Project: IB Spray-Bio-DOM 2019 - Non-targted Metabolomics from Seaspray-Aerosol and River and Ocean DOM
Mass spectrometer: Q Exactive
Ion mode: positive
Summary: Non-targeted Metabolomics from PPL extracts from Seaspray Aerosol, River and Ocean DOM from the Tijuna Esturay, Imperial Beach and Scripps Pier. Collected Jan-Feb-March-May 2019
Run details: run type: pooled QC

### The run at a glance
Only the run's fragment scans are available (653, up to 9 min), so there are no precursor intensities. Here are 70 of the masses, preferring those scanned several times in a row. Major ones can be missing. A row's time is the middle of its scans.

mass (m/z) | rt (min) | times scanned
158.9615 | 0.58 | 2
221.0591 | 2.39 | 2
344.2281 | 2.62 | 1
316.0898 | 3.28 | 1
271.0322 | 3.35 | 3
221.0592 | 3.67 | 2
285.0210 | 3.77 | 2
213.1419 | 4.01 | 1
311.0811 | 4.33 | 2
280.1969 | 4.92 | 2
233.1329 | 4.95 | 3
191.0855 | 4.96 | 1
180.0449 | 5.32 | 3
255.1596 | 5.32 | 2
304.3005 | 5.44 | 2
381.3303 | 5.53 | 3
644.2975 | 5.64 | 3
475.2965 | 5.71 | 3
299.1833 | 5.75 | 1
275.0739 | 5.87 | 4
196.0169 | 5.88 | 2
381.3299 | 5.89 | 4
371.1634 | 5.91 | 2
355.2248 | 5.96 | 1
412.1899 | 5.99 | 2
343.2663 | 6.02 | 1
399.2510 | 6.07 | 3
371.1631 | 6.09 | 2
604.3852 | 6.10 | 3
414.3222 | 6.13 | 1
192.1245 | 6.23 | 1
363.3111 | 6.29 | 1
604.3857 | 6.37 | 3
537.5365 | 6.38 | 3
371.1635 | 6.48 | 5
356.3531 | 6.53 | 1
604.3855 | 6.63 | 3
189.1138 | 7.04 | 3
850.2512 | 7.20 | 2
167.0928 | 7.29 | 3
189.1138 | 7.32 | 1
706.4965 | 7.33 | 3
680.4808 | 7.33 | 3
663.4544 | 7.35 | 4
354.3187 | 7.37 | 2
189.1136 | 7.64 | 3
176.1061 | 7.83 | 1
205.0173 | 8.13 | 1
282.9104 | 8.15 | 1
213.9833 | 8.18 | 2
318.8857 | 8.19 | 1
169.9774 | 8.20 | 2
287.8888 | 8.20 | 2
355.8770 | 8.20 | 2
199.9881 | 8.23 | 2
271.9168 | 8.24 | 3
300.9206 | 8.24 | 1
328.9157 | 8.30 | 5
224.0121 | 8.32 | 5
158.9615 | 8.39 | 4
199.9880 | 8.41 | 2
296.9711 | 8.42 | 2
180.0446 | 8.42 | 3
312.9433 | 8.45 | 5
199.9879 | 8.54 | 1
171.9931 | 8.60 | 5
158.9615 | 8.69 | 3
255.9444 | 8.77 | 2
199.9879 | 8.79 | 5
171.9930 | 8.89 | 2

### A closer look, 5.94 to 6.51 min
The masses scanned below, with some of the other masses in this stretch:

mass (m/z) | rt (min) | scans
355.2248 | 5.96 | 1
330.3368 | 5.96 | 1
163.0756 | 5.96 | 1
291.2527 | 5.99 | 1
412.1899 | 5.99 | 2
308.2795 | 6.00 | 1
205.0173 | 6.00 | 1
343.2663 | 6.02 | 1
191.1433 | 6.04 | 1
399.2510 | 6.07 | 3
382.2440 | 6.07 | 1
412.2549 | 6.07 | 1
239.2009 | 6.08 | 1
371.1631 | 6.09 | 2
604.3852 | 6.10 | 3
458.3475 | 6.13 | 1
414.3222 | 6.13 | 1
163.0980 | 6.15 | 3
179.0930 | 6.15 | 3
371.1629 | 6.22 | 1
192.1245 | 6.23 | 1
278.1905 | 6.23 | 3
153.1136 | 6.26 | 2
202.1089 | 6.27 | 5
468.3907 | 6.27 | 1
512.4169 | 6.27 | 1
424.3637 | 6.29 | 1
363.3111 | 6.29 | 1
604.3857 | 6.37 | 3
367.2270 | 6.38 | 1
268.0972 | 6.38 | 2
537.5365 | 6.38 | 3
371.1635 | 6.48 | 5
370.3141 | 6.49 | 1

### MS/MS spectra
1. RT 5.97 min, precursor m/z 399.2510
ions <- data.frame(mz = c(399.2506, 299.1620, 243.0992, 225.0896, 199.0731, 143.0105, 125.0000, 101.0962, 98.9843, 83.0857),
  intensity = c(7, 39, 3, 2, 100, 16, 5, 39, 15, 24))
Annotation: [M+H]+, C18H39O7P, CCCCOCCOP(=O)(OCCOCCCC)OCCOCCCC, Tri(butoxyethyl)phosphate [level 2]. Belongs to Organic acids and derivatives > Organic phosphoric acids and derivatives.
Peak formulas, by exact mass:
- 83.0857 C6H11+
- 98.9843 H4O4P+
- 101.0962 C6H13O+ from *CCOCCCC
- 125.0000 C2H6O4P+
- 143.0105 C2H8O5P+
- 199.0731 C6H16O5P+
- 225.0896 C8H18O5P+ (C10H22O2 lost)
- 243.0992 C8H20O6P+ (C10H20O lost)
- 299.1620 C12H28O6P+ from *OP(=O)(OCCOCCCC)OCCOCCCC
- 399.2506 C18H40O7P+ precursor

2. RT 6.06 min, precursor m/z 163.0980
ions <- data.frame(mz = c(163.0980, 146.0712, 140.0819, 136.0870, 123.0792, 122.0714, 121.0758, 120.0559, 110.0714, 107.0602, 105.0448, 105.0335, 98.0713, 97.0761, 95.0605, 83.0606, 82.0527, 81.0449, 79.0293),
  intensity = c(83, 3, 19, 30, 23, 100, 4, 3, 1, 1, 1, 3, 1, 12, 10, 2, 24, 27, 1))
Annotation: Composition C8H11N4+; not identified further.
Peak formulas, by exact mass:
- 81.0449 C4H5N2+ (C4H6N2 lost)
- 95.0605 C5H7N2+ (C3H4N2 lost)
- 97.0761 C5H9N2+ (C3H2N2 lost)
- 121.0758 C7H9N2+ (CH2N2 lost)
- 122.0714 C6H8N3+ (C2H3N lost)
- 123.0792 C6H9N3+•
- 136.0870 C7H10N3+ (HCN lost)
- 163.0980 C8H11N4+ precursor

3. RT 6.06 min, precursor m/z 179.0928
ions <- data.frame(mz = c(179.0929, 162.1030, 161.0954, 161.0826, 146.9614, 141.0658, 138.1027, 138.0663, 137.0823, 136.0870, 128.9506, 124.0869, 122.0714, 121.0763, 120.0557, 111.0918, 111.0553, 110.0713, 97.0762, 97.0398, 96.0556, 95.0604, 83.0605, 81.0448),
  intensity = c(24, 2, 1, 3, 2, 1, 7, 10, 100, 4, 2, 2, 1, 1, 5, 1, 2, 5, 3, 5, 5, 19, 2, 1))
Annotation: Composition C8H11N4O+; not identified further.
Peak formulas, by exact mass:
- 95.0604 C5H7N2+ (C3H4N2O lost)
- 96.0556 C4H6N3+ (C4H5NO lost)
- 97.0398 C4H5N2O+ (C4H6N2 lost)
- 110.0713 C5H8N3+ (C3H3NO lost)
- 120.0557 C6H6N3+ (C2H5NO lost)
- 137.0823 C6H9N4+ (C2H2O lost)
- 138.0663 C6H8N3O+ (C2H3N lost)
- 179.0929 C8H11N4O+ precursor

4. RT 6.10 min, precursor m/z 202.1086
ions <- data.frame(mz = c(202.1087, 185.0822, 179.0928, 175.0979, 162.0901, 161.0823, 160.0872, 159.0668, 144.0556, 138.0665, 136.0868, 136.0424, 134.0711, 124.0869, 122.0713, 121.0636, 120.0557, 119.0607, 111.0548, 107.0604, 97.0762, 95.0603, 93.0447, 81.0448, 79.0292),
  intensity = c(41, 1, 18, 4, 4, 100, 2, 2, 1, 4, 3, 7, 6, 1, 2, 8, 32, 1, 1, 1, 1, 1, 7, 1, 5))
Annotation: Composition C10H12N5+; not identified further.
Peak formulas, by exact mass:
- 79.0292 C4H3N2+ (C6H9N3 lost)
- 93.0447 C5H5N2+ (C5H7N3 lost)
- 120.0557 C6H6N3+ (C4H6N2 lost)
- 134.0711 C7H8N3+ (C3H4N2 lost)
- 161.0823 C8H9N4+ (C2H3N lost)
- 202.1087 C10H12N5+ precursor

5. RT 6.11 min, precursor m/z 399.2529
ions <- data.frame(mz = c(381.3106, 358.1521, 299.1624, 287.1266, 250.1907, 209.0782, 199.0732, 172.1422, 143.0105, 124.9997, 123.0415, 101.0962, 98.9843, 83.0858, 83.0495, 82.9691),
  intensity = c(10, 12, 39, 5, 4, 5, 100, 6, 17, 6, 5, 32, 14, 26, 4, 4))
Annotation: C18H39O7P, seen as [M+H]+; assigned to Tri(butoxyethyl)phosphate, CCCCOCCOP(=O)(OCCOCCCC)OCCOCCCC. Likely class: Organic phosphoric acids and derivatives.
Peak formulas, by exact mass:
- 83.0858 C6H11+
- 98.9843 H4O4P+
- 101.0962 C6H13O+ from *CCOCCCC
- 124.9997 C2H6O4P+
- 143.0105 C2H8O5P+
- 199.0732 C6H16O5P+
- 287.1266 C10H24O7P+ (C8H16 lost)
- 299.1624 C12H28O6P+ from *OP(=O)(OCCOCCCC)OCCOCCCC
Ranked candidates for C18H39O7P [M+H]+:
- Tri(butoxyethyl)phosphate, CCCCOCCOP(=O)(OCCOCCCC)OCCOCCCC: 93%
- not listed: 7%

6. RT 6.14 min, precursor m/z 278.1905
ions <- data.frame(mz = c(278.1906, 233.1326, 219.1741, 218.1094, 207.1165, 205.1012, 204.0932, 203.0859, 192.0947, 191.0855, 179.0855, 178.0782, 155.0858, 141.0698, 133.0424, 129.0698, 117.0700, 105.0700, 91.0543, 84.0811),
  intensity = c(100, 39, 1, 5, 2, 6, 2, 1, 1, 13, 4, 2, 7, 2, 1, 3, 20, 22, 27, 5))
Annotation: Amitriptyline, C20H23N, [M+H]+, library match (level 2). SMILES CN(C)CCC=C1c2ccccc2CCc2ccccc21 Isomers are not excluded. Belongs to Benzenoids > Dibenzocycloheptenes.
Peak formulas, by exact mass:
- 84.0811 C5H10N+ (C15H14 lost)
- 91.0543 C7H7+ benzyl/tropylium
- 105.0700 C8H9+ (C12H15N lost)
- 117.0700 C9H9+ (C11H15N lost)
- 129.0698 C10H9+ (C10H15N lost)
- 141.0698 C11H9+ (C9H15N lost)
- 155.0858 C12H11+ (C8H13N lost)
- 179.0855 C14H11+ (C6H13N lost)
- 191.0855 C15H11+ (C5H13N lost)
- 205.1012 C16H13+ from *C=C1c2ccccc2CCc2ccccc21
- 207.1165 C16H15+ from *C=C1c2ccccc2CCc2ccccc21
- 218.1094 C17H14+•
- 233.1326 C18H17+ (C2H7N lost)
- 278.1906 C20H24N+ precursor

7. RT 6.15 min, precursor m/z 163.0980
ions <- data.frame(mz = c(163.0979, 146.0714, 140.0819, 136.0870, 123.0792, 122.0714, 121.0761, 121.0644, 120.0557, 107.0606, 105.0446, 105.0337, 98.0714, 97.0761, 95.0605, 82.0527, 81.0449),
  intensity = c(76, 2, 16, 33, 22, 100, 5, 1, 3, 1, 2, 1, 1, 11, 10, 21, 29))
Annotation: Composition C8H11N4+; not identified further.
Peak formulas, by exact mass:
- 81.0449 C4H5N2+ (C4H6N2 lost)
- 95.0605 C5H7N2+ (C3H4N2 lost)
- 97.0761 C5H9N2+ (C3H2N2 lost)
- 121.0761 C7H9N2+ (CH2N2 lost)
- 122.0714 C6H8N3+ (C2H3N lost)
- 123.0792 C6H9N3+•
- 136.0870 C7H10N3+ (HCN lost)
- 163.0979 C8H11N4+ precursor

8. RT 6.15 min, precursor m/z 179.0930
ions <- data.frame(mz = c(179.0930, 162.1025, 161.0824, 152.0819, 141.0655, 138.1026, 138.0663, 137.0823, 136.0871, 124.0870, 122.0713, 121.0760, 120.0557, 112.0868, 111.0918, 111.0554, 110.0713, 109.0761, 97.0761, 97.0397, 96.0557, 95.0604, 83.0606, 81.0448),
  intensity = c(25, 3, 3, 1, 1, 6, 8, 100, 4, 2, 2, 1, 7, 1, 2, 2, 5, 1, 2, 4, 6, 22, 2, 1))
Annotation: Composition C8H11N4O+; not identified further.
Peak formulas, by exact mass:
- 95.0604 C5H7N2+ (C3H4N2O lost)
- 96.0557 C4H6N3+ (C4H5NO lost)
- 97.0397 C4H5N2O+ (C4H6N2 lost)
- 110.0713 C5H8N3+ (C3H3NO lost)
- 120.0557 C6H6N3+ (C2H5NO lost)
- 137.0823 C6H9N4+ (C2H2O lost)
- 138.0663 C6H8N3O+ (C2H3N lost)
- 179.0930 C8H11N4O+ precursor

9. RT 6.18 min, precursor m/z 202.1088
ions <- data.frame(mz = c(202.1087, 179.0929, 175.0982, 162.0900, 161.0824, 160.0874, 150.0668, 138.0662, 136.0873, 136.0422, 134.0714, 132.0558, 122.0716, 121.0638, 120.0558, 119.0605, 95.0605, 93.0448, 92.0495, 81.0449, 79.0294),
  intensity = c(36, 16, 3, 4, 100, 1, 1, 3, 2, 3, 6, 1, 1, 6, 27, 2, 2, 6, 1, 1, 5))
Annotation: Composition C10H12N5+; not identified further.
Peak formulas, by exact mass:
- 79.0294 C4H3N2+ (C6H9N3 lost)
- 93.0448 C5H5N2+ (C5H7N3 lost)
- 120.0558 C6H6N3+ (C4H6N2 lost)
- 134.0714 C7H8N3+ (C3H4N2 lost)
- 161.0824 C8H9N4+ (C2H3N lost)
- 202.1087 C10H12N5+ precursor

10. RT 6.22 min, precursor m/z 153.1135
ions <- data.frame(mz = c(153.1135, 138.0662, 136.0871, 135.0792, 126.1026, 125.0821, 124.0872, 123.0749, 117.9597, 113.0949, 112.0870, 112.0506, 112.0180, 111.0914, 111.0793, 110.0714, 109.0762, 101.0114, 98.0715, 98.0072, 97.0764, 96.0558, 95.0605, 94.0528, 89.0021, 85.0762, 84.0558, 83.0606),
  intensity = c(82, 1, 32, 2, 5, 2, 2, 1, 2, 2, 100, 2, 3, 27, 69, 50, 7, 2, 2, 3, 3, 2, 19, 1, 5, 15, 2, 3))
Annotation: Composition C7H13N4+; not identified further.
Peak formulas, by exact mass:
- 85.0762 C4H9N2+ (C3H4N2 lost)
- 95.0605 C5H7N2+ (C2H6N2 lost)
- 109.0762 C6H9N2+ (CH4N2 lost)
- 110.0714 C5H8N3+ (C2H5N lost)
- 111.0914 C6H11N2+ (CH2N2 lost)
- 112.0870 C5H10N3+ (C2H3N lost)
- 126.1026 C6H12N3+ (HCN lost)
- 136.0871 C7H10N3+ (NH3 lost)
- 153.1135 C7H13N4+ precursor

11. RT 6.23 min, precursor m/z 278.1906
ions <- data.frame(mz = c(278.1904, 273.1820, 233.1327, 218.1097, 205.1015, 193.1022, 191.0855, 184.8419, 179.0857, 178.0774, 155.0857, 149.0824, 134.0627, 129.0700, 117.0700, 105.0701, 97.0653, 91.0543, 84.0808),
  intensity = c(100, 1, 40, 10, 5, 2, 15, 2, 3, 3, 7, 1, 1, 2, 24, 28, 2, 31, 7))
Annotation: [M+H]+ of Amitriptyline (C20H23N); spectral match. CN(C)CCC=C1c2ccccc2CCc2ccccc21. Class: Benzenoids > Dibenzocycloheptenes.
Peak formulas, by exact mass:
- 84.0808 C5H10N+ (C15H14 lost)
- 91.0543 C7H7+ benzyl/tropylium
- 105.0701 C8H9+ (C12H15N lost)
- 117.0700 C9H9+ (C11H15N lost)
- 129.0700 C10H9+ (C10H15N lost)
- 155.0857 C12H11+ (C8H13N lost)
- 179.0857 C14H11+ (C6H13N lost)
- 191.0855 C15H11+ (C5H13N lost)
- 193.1022 C15H13+ (C5H11N lost)
- 205.1015 C16H13+ from *C=C1c2ccccc2CCc2ccccc21
- 218.1097 C17H14+•
- 233.1327 C18H17+ (C2H7N lost)
- 278.1904 C20H24N+ precursor

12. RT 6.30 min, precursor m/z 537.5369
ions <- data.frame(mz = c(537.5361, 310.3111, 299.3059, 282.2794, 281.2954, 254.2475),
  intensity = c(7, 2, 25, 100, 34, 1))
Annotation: Likely N-[2-(hexadecanoylamino)ethyl]hexadecanamide, CCCCCCCCCCCCCCCC(=O)NCCNC(=O)CCCCCCCCCCCCCCC or a close isomer (C34H68N2O2, [M+H]+).
Peak formulas, by exact mass:
- 281.2954 C18H37N2+
- 282.2794 C18H36NO+
- 299.3059 C18H39N2O+
- 537.5361 C34H69N2O2+ precursor

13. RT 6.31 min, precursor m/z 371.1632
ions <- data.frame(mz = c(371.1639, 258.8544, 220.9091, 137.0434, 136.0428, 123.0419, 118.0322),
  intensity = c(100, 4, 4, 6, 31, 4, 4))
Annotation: Reads as siloxane background ion. A better scan would help confirm this.

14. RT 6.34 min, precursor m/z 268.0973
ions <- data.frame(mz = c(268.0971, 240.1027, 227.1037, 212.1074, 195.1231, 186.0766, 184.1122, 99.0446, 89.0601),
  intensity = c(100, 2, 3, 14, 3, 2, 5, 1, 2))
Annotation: Composition C16H14NO3+; not identified further. Likely class: Coumarins and derivatives.
Peak formulas, by exact mass:
- 99.0446 C5H7O2+ (C11H7NO lost)
- 184.1122 C13H14N+ (C3O3 lost)
- 212.1074 C14H14NO+ (C2O2 lost)
- 240.1027 C15H14NO2+ (CO lost)
- 268.0971 C16H14NO3+ precursor

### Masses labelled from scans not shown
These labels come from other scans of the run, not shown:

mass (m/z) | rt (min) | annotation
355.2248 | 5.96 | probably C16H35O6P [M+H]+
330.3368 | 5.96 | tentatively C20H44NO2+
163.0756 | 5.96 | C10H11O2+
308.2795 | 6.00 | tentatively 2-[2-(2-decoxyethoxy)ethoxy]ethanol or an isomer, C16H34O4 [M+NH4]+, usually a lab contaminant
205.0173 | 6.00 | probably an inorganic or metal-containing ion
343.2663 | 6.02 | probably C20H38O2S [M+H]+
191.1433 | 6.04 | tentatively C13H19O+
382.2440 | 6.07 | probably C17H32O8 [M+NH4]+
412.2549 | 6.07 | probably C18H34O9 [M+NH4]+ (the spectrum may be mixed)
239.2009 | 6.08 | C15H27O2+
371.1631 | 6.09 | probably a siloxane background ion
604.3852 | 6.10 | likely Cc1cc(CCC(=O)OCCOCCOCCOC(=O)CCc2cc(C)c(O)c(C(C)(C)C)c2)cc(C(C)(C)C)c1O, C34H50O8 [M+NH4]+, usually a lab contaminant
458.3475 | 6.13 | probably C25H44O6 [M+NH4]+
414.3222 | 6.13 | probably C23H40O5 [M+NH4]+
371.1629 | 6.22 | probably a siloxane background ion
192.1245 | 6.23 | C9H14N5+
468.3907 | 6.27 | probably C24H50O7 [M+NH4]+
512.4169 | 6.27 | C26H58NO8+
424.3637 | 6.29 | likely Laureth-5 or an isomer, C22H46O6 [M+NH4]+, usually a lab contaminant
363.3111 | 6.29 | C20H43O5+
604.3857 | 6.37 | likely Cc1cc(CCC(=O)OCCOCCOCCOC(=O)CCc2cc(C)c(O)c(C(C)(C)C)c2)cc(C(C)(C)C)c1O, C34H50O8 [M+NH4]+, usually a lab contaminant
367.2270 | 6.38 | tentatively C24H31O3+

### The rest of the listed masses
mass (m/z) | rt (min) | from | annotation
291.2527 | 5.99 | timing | probably [M+H]+ of the molecule that gives 308.2795 (tentatively 2-[2-(2-decoxyethoxy)ethoxy]ethanol or an isomer), usually a lab contaminant
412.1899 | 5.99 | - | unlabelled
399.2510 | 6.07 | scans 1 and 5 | putatively Tri(butoxyethyl)phosphate, C18H39O7P [M+H]+, usually a lab contaminant
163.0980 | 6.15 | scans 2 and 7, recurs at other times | C8H11N4+ (perhaps background, or a peak's tail)
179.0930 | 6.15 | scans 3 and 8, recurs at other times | C8H11N4O+ (perhaps background, or a peak's tail)
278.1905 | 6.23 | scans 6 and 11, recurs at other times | putatively Amitriptyline, C20H23N [M+H]+ (perhaps background, or a peak's tail)
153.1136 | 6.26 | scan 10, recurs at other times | C7H13N4+ (perhaps background, or a peak's tail)
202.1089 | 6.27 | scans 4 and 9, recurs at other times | C10H12N5+ (perhaps background, or a peak's tail)
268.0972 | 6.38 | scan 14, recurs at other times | C16H14NO3+ (perhaps background, or a peak's tail)
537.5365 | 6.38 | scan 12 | likely N-[2-(hexadecanoylamino)ethyl]hexadecanamide or an isomer, C34H68N2O2 [M+H]+, usually a lab contaminant
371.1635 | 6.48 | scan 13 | probably a siloxane background ion
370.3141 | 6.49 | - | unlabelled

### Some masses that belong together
- At 6.00 min, 2 masses probably come from one molecule, tentatively 2-[2-(2-decoxyethoxy)ethoxy]ethanol or an isomer (C16H34O4), usually a lab contaminant: 308.2795 [M+NH4]+ and 291.2527 [M+H]+.